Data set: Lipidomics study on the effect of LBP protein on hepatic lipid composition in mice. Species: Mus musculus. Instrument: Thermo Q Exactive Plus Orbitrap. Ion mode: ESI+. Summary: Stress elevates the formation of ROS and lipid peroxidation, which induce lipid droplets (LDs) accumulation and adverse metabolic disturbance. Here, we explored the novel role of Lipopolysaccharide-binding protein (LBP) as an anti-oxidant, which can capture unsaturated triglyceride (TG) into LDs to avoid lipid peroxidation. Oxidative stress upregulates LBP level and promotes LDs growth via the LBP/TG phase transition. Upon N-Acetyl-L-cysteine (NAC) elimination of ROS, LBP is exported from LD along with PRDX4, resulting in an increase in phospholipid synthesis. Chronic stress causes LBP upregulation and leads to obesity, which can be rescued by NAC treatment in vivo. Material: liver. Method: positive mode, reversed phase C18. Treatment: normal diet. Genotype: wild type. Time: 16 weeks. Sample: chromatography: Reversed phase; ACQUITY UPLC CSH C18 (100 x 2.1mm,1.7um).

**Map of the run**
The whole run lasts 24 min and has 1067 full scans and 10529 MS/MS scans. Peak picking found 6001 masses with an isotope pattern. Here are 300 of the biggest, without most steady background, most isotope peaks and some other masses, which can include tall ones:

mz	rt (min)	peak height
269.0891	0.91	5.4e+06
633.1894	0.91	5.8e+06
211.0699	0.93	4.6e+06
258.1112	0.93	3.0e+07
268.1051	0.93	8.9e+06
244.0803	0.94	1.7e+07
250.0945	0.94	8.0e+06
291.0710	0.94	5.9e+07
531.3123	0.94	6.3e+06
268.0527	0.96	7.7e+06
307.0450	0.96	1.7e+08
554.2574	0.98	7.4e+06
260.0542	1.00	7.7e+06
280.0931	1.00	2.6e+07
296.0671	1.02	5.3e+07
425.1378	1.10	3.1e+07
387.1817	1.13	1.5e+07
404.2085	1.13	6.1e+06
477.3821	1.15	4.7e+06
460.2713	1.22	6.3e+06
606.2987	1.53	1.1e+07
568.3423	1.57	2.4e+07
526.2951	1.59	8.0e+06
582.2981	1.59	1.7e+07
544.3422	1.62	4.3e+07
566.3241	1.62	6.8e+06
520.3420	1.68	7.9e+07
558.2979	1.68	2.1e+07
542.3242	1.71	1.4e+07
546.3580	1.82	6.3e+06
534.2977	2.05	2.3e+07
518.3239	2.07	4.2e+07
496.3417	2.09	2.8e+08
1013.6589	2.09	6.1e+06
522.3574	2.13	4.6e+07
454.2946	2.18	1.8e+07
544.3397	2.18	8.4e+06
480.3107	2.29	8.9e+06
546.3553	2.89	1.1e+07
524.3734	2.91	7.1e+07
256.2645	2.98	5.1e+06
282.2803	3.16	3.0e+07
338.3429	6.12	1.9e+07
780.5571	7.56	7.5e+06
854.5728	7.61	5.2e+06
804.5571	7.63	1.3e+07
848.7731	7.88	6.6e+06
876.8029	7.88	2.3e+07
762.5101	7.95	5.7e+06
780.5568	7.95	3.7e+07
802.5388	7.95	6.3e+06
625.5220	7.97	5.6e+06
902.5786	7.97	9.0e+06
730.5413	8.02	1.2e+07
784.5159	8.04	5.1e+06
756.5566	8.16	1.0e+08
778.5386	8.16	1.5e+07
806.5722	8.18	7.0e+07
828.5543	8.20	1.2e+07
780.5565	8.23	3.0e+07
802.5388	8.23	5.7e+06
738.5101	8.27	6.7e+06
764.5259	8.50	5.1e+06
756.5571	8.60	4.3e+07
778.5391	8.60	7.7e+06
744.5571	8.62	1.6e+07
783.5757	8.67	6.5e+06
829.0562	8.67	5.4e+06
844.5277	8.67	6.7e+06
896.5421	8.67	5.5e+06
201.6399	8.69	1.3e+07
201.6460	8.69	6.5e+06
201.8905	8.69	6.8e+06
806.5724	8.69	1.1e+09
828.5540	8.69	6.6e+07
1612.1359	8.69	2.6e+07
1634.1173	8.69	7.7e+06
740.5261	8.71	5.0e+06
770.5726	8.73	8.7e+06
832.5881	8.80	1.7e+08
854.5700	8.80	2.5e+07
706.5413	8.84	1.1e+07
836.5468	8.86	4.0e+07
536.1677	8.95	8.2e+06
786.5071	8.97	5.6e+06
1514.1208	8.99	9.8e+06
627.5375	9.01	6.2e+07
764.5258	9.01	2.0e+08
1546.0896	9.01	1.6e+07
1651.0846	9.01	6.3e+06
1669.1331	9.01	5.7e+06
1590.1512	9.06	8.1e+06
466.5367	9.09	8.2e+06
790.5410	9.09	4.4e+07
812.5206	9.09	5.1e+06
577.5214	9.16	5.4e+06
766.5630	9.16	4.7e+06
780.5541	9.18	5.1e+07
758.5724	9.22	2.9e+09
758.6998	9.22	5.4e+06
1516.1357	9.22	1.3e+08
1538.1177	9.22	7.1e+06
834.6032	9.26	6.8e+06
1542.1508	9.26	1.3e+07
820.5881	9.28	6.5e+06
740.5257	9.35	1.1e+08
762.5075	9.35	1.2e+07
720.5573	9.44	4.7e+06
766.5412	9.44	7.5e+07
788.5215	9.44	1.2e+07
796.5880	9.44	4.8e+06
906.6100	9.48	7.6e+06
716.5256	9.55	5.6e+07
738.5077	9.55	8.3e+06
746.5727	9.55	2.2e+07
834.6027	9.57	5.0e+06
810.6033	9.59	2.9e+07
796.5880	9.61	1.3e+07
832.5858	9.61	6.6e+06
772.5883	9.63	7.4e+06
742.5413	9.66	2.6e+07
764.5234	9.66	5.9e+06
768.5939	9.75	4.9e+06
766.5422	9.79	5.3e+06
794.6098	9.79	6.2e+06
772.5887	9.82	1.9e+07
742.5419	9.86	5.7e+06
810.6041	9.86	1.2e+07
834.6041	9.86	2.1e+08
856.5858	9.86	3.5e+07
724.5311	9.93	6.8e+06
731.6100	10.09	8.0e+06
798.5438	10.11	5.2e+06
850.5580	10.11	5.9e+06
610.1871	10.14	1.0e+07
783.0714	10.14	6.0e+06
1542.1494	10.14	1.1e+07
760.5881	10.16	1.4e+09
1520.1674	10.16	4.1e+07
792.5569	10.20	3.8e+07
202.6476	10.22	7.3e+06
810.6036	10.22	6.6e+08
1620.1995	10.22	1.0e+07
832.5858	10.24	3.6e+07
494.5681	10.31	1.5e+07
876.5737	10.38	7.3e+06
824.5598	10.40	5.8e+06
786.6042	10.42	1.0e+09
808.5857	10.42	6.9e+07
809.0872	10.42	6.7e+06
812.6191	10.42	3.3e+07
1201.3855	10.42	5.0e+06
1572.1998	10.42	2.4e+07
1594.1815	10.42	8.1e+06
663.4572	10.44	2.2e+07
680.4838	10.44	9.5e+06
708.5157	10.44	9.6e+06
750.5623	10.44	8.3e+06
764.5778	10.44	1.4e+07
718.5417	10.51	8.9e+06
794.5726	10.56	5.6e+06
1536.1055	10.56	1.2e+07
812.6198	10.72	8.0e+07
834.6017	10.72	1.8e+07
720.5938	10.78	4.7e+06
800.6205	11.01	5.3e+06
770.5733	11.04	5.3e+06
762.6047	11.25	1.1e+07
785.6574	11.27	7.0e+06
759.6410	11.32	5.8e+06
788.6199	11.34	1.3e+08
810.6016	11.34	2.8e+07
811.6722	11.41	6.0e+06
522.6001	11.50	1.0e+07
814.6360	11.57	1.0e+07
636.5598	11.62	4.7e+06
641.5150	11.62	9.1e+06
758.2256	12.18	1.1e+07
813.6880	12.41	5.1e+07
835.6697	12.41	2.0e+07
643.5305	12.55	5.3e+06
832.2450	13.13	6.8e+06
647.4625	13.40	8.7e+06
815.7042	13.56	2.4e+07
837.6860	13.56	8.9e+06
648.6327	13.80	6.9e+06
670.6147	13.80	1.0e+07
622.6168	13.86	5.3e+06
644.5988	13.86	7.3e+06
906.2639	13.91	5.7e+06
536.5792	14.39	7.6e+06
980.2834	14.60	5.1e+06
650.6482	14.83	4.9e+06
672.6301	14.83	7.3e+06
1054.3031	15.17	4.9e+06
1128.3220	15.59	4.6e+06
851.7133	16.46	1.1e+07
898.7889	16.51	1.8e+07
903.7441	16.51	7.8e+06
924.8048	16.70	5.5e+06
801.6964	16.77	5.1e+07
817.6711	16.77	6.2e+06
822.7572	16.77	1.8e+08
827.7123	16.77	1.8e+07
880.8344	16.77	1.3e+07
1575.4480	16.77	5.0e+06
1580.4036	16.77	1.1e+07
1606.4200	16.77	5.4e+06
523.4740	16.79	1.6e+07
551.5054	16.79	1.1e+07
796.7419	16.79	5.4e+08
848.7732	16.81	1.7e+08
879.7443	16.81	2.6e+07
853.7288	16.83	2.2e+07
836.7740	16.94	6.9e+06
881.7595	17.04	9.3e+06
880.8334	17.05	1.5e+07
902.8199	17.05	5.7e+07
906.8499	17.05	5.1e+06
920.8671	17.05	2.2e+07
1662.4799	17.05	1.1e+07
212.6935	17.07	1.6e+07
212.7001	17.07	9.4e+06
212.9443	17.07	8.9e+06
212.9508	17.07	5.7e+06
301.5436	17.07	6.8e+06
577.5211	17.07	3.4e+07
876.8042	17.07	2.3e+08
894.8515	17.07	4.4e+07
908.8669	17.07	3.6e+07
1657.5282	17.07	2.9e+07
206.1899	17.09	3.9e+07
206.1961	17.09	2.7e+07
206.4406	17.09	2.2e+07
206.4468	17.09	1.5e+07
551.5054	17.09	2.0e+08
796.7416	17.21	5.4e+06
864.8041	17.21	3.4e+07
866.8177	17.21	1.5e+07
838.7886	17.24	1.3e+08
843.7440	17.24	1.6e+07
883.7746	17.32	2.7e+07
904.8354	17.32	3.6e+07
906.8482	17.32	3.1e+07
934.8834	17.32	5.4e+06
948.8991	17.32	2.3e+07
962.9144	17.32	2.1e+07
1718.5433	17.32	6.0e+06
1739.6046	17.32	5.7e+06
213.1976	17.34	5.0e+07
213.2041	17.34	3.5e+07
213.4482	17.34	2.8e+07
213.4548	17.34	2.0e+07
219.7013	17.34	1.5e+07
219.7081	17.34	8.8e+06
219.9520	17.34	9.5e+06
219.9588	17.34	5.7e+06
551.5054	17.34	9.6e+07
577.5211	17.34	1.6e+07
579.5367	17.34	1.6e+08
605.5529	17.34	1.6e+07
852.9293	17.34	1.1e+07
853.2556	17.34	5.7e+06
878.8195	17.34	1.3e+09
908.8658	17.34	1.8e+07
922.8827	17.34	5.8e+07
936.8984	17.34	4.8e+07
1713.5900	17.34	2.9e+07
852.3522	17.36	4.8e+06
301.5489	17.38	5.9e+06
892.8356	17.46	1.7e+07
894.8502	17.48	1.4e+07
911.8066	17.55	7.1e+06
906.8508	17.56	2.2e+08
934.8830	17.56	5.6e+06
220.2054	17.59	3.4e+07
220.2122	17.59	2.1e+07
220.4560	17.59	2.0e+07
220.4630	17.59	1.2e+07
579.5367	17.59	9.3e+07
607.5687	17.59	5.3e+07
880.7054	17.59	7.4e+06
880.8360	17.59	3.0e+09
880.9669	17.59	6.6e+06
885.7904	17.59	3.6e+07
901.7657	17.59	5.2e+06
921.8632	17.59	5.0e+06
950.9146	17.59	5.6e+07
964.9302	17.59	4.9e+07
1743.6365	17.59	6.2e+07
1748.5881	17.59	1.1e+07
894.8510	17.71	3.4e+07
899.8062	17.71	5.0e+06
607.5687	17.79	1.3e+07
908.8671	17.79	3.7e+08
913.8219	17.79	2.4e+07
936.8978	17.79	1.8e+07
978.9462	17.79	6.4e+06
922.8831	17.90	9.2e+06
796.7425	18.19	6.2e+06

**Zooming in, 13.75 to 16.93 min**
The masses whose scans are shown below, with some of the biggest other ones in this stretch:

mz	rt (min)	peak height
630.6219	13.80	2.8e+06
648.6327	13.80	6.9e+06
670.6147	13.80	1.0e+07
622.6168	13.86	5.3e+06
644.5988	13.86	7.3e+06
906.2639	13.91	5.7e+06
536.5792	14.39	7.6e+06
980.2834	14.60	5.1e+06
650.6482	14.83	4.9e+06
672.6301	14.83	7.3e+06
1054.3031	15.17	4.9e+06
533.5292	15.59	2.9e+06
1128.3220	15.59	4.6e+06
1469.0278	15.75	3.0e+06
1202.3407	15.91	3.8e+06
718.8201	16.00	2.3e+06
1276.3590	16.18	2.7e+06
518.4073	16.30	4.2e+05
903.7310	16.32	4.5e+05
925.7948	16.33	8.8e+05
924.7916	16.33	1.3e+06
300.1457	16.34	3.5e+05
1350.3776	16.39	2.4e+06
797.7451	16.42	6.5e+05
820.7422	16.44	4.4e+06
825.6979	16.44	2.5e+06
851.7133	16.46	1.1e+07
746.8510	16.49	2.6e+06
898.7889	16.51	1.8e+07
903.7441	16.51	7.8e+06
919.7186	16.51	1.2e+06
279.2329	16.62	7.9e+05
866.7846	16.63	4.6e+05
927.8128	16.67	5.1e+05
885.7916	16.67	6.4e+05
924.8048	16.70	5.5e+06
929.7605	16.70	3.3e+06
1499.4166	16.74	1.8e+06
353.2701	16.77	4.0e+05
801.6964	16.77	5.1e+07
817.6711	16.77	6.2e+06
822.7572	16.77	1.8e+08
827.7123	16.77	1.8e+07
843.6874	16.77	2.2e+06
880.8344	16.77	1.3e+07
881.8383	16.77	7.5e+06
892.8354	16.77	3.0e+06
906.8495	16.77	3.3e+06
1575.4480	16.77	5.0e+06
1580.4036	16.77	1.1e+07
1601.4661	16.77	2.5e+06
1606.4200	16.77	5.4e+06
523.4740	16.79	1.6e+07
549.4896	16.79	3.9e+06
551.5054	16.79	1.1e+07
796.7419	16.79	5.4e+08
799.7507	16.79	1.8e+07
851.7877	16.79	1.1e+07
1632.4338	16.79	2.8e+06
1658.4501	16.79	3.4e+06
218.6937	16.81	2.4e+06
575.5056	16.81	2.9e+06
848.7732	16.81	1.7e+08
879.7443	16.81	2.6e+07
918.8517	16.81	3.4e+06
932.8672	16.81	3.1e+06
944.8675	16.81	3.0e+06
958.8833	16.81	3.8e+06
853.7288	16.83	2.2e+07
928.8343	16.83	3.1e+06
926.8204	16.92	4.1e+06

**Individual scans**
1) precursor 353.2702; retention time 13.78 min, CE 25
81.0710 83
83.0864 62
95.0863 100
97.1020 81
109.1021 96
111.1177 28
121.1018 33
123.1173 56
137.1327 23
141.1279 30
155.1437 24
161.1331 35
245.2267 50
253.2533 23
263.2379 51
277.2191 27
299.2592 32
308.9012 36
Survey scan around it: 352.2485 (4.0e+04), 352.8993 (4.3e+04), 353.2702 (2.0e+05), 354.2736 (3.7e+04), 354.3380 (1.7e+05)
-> Composition C21H37O4+; not identified further. Estimated probability 0.97.
Peak formulas, by exact mass:
- 277.2191 = C18H29O2+ (loss of C3H8O2)
- 161.1331 = C12H17+ (loss of C9H20O4)
- 155.1437 = C10H19O+ (loss of C11H18O3)
- 141.1279 = C9H17O+
- 137.1327 = C10H17+
- 123.1173 = C9H15+
- 121.1018 = C9H13+
- 111.1177 = C8H15+
- 109.1021 = C8H13+
- 97.1020 = C7H13+
- 95.0863 = C7H11+
- 83.0864 = C6H11+
- 81.0710 = C6H9+

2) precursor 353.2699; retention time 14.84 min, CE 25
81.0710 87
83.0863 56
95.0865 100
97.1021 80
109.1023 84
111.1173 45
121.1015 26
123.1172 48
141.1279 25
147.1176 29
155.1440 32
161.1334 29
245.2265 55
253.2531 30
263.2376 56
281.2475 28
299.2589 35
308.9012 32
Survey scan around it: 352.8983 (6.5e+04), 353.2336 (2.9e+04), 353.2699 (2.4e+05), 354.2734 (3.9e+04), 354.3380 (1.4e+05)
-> Composition C21H37O4+; not identified further. Estimated probability 0.93.
Peak formulas, by exact mass:
- 161.1334 = C12H17+ (loss of C9H20O4)
- 155.1440 = C10H19O+ (loss of C11H18O3)
- 147.1176 = C11H15+
- 141.1279 = C9H17O+
- 123.1172 = C9H15+
- 121.1015 = C9H13+
- 111.1173 = C8H15+
- 109.1023 = C8H13+
- 97.1021 = C7H13+
- 95.0865 = C7H11+
- 83.0863 = C6H11+
- 81.0710 = C6H9+

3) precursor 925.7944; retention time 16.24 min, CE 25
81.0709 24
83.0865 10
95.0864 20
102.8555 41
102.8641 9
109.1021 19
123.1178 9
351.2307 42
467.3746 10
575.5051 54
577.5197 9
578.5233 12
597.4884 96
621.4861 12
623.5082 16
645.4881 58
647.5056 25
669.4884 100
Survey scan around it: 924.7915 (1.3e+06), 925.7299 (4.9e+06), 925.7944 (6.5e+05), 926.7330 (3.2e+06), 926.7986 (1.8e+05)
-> Ion formula probably C58H103N2O6+. What was isolated is the M+2 isotope of that ion. Estimated probability 0.69. The spectrum may be mixed.

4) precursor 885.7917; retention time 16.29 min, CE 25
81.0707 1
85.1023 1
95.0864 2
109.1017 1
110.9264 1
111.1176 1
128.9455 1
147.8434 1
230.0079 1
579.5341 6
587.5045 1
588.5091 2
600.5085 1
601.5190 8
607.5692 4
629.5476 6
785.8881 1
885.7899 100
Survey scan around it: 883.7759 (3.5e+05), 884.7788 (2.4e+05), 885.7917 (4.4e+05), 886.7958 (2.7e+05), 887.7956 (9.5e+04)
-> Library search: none. No confident formula. Low-mass fragments fit 111.1176 C8H15+, 109.1017 C8H13+, 95.0864 C7H11+, 85.1023 C6H13+, 81.0707 C6H9+.

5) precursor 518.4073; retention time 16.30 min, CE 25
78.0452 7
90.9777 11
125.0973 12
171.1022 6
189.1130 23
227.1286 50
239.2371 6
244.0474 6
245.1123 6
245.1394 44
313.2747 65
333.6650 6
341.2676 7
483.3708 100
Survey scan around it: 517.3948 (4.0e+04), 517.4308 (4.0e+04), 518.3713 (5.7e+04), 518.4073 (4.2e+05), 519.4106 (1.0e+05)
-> Ion formula probably C28H56NO7+. This spectrum alone may not be enough to confirm it.

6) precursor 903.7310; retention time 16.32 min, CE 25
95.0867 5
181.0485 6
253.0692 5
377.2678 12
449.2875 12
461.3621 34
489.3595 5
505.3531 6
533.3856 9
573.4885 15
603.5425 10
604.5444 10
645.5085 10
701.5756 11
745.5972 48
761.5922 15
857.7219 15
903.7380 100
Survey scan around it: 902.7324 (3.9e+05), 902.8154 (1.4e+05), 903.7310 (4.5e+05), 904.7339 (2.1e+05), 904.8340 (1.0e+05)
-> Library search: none. No confident formula. Low-mass fragments fit 95.0867 C7H11+.

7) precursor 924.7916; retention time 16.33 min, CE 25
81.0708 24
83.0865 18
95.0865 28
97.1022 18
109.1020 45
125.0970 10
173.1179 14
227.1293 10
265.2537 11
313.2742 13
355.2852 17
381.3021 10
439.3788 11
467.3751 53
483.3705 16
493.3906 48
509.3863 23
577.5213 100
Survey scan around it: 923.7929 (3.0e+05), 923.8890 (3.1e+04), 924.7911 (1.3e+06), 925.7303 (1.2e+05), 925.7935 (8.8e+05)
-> Ion formula probably C58H103N2O6+. What was isolated is the M+1 isotope of that ion. Estimated probability 0.73.

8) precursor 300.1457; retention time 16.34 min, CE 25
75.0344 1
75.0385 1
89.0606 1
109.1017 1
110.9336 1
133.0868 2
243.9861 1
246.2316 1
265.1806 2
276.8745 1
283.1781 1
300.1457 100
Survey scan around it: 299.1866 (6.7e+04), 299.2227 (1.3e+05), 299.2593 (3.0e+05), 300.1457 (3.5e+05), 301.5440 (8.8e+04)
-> Ion formula probably C14H22NO6+. This spectrum alone may not be enough to confirm it.

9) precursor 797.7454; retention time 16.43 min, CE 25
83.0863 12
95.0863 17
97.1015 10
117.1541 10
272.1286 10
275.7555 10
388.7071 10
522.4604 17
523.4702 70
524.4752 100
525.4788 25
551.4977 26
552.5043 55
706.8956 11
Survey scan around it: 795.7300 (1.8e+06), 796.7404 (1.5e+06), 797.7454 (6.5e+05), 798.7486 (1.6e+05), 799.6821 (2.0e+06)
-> Composition C49H98NO6+; not identified further. What was isolated is the M+1 isotope of that ion.

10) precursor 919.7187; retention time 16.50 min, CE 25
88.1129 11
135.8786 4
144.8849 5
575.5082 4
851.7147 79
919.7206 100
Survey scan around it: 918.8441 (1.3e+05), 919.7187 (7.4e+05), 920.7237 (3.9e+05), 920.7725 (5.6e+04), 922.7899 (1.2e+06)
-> Composition C57H100KO6+; not identified further. Another ion of the same compound would help confirm this.

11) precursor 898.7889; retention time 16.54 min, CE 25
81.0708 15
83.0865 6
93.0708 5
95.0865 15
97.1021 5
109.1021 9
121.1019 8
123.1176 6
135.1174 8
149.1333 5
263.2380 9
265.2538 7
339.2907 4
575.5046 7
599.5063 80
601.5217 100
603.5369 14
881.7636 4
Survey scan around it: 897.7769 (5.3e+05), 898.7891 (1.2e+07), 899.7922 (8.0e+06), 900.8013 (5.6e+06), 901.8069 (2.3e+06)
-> Comes out with scan 10, and the two masses fit one molecule, C57H100O6, as [M+K]+ there and [M+NH4]+ here. triacylglycerol; TG 54:5; C57H100O6; [M+NH4]+.
Peak formulas, by exact mass:
- 881.7636 = C57H101O6+ (loss of NH3)
- 599.5063 = C39H67O4+
- 265.2538 = C18H33O+
- 149.1333 = C11H17+
- 135.1174 = C10H15+
- 123.1176 = C9H15+
- 121.1019 = C9H13+
- 109.1021 = C8H13+
- 97.1021 = C7H13+
- 95.0865 = C7H11+
- 93.0708 = C7H9+
- 83.0865 = C6H11+
- 81.0708 = C6H9+

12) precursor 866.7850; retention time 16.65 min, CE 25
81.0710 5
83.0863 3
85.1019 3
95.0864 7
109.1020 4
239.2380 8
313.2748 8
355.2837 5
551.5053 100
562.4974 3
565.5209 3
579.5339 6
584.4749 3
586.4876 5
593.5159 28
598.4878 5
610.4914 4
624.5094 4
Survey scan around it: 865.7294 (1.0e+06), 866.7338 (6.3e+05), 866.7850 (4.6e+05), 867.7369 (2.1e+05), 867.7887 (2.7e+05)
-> Composition C53H104NO7+; not identified further. The spectrum may be mixed.

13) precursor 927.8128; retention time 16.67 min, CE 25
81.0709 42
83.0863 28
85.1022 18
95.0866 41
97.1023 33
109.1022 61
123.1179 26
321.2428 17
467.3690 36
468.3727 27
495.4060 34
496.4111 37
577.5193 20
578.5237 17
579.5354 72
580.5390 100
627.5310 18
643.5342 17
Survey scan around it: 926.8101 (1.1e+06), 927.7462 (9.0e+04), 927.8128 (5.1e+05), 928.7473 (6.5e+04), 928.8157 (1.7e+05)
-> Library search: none. No confident formula. Low-mass fragments fit 123.1179 C9H15+, 109.1022 C8H13+, 97.1023 C7H13+, 95.0866 C7H11+, 85.1022 C6H13+, 83.0863 C6H11+, 81.0709 C6H9+.

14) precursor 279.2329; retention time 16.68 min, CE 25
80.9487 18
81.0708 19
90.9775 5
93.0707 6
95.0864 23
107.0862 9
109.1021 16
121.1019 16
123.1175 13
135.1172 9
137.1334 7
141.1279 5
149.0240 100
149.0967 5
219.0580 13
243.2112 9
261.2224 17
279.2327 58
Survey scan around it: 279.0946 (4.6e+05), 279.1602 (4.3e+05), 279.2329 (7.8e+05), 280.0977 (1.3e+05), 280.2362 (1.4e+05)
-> Composition C18H31O2+; not identified further. May be an in-source fragment. The spectrum may be mixed.

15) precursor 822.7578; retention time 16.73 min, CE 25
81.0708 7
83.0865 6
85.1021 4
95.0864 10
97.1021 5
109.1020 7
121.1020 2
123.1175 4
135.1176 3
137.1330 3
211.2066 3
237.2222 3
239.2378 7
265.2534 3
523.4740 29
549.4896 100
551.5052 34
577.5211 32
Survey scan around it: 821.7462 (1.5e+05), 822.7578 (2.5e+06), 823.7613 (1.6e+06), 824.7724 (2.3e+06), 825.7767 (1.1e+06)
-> Lipid: TG 48:1 (C51H96O6, [M+NH4]+).
Peak formulas, by exact mass:
- 123.1175 = C9H15+
- 109.1020 = C8H13+
- 97.1021 = C7H13+
- 95.0864 = C7H11+
- 83.0865 = C6H11+
- 81.0708 = C6H9+

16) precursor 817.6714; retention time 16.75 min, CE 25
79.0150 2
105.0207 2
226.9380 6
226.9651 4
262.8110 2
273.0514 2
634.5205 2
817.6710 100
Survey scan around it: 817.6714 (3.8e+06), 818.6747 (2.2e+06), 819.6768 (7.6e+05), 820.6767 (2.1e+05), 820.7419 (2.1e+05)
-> Composition C49H94KO6+; not identified further. Another ion of the same compound would help confirm this.

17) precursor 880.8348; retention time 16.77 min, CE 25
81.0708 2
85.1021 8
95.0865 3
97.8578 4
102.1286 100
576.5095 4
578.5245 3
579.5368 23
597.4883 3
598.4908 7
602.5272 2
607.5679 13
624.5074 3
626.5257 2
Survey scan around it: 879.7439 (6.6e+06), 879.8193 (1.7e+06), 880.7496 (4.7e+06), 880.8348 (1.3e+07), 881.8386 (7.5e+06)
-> Ion formula probably C55H110NO6+. Estimated probability 0.86. Class: Glycerolipids.
Peak formulas, by exact mass:
- 85.1021 = C6H13+

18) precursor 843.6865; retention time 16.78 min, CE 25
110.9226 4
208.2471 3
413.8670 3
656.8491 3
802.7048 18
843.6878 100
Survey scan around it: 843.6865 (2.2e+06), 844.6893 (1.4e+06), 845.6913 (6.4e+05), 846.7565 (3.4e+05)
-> Elutes with scan 15, and the two masses fit one molecule, C51H96O6, as [M+NH4]+ there and [M+K]+ here. The ion is then C51H96KO6+.

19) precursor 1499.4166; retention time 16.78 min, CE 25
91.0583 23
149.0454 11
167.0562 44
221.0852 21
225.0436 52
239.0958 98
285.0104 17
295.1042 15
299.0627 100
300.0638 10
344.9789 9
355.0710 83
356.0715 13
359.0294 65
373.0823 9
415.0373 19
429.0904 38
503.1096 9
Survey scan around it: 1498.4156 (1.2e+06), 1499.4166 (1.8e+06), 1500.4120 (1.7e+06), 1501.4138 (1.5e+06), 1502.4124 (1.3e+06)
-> Likely siloxane background ion. Estimated probability 0.95.

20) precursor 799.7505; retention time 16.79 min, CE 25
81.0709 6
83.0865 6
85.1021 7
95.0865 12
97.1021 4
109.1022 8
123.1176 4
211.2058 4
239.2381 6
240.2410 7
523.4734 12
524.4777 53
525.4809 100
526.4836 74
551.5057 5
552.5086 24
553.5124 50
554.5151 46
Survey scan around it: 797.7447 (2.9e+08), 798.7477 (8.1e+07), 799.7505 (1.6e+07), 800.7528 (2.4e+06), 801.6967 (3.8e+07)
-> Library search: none. No confident formula. Low-mass fragments fit 109.1022 C8H13+, 95.0865 C7H11+, 85.1021 C6H13+, 83.0865 C6H11+, 81.0709 C6H9+.

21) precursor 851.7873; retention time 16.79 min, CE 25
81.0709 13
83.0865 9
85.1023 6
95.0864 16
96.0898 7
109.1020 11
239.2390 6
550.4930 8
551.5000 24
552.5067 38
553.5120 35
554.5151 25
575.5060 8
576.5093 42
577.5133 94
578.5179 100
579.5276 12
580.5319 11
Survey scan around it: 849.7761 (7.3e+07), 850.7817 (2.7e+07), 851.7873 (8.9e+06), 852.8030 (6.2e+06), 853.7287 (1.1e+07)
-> Ion formula probably C52H103N2O6+. Another ion of the same compound would help confirm this. Estimated probability 0.84.
Peak formulas, by exact mass:
- 578.5179 = C36H68NO4+
- 577.5133 = C36H67NO4+•
- 575.5060 = C32H67N2O6+
- 239.2390 = C16H31O+
- 109.1020 = C8H13+
- 95.0864 = C7H11+
- 85.1023 = C6H13+
- 83.0865 = C6H11+
- 81.0709 = C6H9+

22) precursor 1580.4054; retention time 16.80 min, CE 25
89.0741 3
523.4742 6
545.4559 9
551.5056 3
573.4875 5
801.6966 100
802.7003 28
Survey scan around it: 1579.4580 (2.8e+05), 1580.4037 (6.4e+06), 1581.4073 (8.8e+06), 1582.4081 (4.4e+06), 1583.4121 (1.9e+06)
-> Elutes with scan 16, and the two masses fit one molecule, C49H94O6, as [M+K]+ there and [2M+Na]+ here. So this ion is probably C98H188NaO12+.

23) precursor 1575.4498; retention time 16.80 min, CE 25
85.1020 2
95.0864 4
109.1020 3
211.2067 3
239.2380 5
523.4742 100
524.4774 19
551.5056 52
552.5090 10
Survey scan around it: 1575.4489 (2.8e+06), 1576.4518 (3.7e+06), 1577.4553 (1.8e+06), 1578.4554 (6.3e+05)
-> Composition C98H192NO12+; not identified further. Another ion of the same compound would help confirm this. Some main peaks are unassigned, so the spectrum may be mixed.

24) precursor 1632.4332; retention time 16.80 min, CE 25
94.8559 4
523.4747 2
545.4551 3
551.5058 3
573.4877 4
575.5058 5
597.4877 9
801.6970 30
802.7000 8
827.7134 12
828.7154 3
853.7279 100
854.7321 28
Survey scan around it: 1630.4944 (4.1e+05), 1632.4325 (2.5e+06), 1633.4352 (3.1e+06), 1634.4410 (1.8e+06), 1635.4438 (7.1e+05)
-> Composition C102H192NaO12+; not identified further. Another ion of the same compound would help confirm this. Some main peaks are unassigned, so the spectrum may be mixed.

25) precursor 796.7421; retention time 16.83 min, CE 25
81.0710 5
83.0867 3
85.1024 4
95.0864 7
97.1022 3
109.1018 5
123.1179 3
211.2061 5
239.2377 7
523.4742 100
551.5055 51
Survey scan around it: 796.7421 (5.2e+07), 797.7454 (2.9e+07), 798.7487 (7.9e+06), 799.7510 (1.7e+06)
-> Comes out with scan 16, and together they fit one molecule, C49H94O6, as [M+K]+ there and [M+NH4]+ here. Level 3: TG 46:0 | C49H94O6 | [M+NH4]+.
Peak formulas, by exact mass:
- 109.1018 = C8H13+
- 95.0864 = C7H11+
- 81.0710 = C6H9+

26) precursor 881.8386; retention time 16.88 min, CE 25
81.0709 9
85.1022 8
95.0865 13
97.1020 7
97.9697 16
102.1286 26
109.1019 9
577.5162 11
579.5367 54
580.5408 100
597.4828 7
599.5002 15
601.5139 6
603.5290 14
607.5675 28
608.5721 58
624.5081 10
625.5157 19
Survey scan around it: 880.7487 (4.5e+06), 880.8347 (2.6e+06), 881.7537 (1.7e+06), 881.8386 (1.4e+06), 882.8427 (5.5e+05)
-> Ion formula probably C55H110NO6+. What was isolated is the M+1 isotope of that ion. The spectrum may be mixed.

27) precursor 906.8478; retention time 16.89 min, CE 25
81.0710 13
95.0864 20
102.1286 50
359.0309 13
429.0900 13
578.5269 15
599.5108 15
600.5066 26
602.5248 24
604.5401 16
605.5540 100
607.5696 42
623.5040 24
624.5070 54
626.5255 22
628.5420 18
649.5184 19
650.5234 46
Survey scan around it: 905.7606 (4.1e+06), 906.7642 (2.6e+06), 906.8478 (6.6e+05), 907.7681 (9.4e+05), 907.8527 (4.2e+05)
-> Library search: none. No confident formula. Low-mass fragments fit 102.1286 C6H16N+, 95.0864 C7H11+, 81.0710 C6H9+. The spectrum may be mixed.

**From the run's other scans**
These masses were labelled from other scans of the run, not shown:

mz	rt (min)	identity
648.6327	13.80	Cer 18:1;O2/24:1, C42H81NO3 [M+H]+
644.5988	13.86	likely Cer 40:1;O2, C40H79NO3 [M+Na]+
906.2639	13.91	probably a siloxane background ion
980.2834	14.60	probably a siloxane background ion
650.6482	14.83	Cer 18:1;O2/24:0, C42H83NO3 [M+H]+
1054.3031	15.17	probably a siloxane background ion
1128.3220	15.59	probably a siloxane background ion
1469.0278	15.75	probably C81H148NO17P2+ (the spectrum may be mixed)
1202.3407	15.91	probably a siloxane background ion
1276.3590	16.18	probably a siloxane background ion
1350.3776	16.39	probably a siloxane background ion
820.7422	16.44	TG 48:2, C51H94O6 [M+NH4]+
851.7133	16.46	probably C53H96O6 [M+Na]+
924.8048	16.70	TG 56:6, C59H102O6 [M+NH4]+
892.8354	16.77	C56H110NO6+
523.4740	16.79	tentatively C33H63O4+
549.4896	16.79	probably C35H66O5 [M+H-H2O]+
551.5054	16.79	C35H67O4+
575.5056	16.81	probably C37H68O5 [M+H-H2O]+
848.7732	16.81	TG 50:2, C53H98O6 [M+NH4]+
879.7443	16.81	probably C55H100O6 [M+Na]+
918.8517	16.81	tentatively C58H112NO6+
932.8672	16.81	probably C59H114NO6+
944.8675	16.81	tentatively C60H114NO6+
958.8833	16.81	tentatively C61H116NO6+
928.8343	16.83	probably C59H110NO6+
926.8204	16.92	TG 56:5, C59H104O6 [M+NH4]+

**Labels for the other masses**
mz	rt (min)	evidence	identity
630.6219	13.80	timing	probably [M+H-H2O]+ of the molecule that gives 648.6327 (Cer 18:1;O2/24:1)
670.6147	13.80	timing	probably [M+Na]+ of the molecule that gives 648.6327 (Cer 18:1;O2/24:1)
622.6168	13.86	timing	probably [M+H]+ of the molecule that gives 644.5988 (likely Cer 40:1;O2)
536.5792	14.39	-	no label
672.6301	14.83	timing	probably [M+Na]+ of the molecule that gives 650.6482 (Cer 18:1;O2/24:0)
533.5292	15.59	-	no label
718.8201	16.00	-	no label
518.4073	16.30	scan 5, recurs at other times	tentatively C28H56NO7+ (perhaps background, or a peak's tail)
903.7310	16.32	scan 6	no label
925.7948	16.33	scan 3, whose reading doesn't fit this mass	no label
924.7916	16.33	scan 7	perhaps an isotope peak of C58H103N2O6+
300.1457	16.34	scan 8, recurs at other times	tentatively C14H22NO6+ (perhaps background, or a peak's tail)
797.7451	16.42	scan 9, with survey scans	probably an isotope peak of 796.7398
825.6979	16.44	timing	probably [M+Na]+ of the molecule that gives 820.7422 (TG 48:2)
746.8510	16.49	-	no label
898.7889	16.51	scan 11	TG 54:5, C57H100O6 [M+NH4]+
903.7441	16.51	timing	probably [M+Na]+ of the molecule that gives 898.7889 (TG 54:5)
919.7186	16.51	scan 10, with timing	probably [M+K]+ of the molecule that gives 898.7889 (TG 54:5)
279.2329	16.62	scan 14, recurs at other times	probably C18H31O2+ (the spectrum may be mixed) (perhaps background, or a peak's tail)
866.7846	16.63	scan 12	probably C53H104NO7+ (the spectrum may be mixed)
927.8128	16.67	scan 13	no label
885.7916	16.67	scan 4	no label
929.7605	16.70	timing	probably [M+Na]+ of the molecule that gives 924.8048 (TG 56:6)
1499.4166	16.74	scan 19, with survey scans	probably an isotope peak of 1498.4152
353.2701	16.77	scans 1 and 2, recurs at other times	C21H37O4+ (perhaps background, or a peak's tail)
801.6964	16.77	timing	probably [M+Na]+ of the molecule that gives 796.7419 (TG 46:0)
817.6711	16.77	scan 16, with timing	probably [M+K]+ of the molecule that gives 796.7419 (TG 46:0)
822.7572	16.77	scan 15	TG 48:1, C51H96O6 [M+NH4]+
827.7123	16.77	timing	probably [M+Na]+ of the molecule that gives 822.7572 (TG 48:1)
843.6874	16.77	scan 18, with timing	probably [M+K]+ of the molecule that gives 822.7572 (TG 48:1)
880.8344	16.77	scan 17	tentatively C55H110NO6+
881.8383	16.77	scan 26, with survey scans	probably an isotope peak of 880.8344
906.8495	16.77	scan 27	no label
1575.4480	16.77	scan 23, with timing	probably [2M+NH4]+ of the molecule that gives 796.7419 (TG 46:0)
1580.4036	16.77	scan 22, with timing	probably [2M+Na]+ of the molecule that gives 796.7419 (TG 46:0)
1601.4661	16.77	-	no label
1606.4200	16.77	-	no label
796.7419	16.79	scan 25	TG 46:0, C49H94O6 [M+NH4]+
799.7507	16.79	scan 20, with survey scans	probably an isotope peak of 796.7419
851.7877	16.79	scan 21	tentatively C52H103N2O6+
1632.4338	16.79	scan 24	probably C102H192NaO12+ (the spectrum may be mixed)
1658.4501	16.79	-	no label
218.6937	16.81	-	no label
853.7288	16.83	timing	probably [M+Na]+ of the molecule that gives 848.7732 (TG 50:2)

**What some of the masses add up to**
- At 13.80 min, 3 masses probably come from one molecule, Cer 18:1;O2/24:1 (C42H81NO3): 648.6327 [M+H]+, 670.6147 [M+Na]+ and 630.6219 [M+H-H2O]+.
- At 13.86 min, 2 masses probably come from one molecule, likely Cer 40:1;O2 (C40H79NO3): 644.5988 [M+Na]+ and 622.6168 [M+H]+.
- At 14.83 min, 2 masses probably come from one molecule, Cer 18:1;O2/24:0 (C42H83NO3): 650.6482 [M+H]+ and 672.6301 [M+Na]+.
- At 16.44 min, 2 masses probably come from one molecule, TG 48:2 (C51H94O6): 820.7422 [M+NH4]+ and 825.6979 [M+Na]+.
- At 16.51 min, 3 masses probably come from one molecule, TG 54:5 (C57H100O6): 898.7889 [M+NH4]+, 903.7441 [M+Na]+ and 919.7186 [M+K]+.
- At 16.70 min, 2 masses probably come from one molecule, TG 56:6 (C59H102O6): 924.8048 [M+NH4]+ and 929.7605 [M+Na]+.
- At 16.77 min, 3 masses probably come from one molecule, TG 48:1 (C51H96O6): 822.7572 [M+NH4]+, 827.7123 [M+Na]+ and 843.6874 [M+K]+.
- At 16.79 min, 5 masses probably come from one molecule, TG 46:0 (C49H94O6): 796.7419 [M+NH4]+, 801.6964 [M+Na]+, 817.6711 [M+K]+, 1580.4036 [2M+Na]+ and 1575.4480 [2M+NH4]+.
- At 16.81 min, 2 masses probably come from one molecule, TG 50:2 (C53H98O6): 848.7732 [M+NH4]+ and 853.7288 [M+Na]+.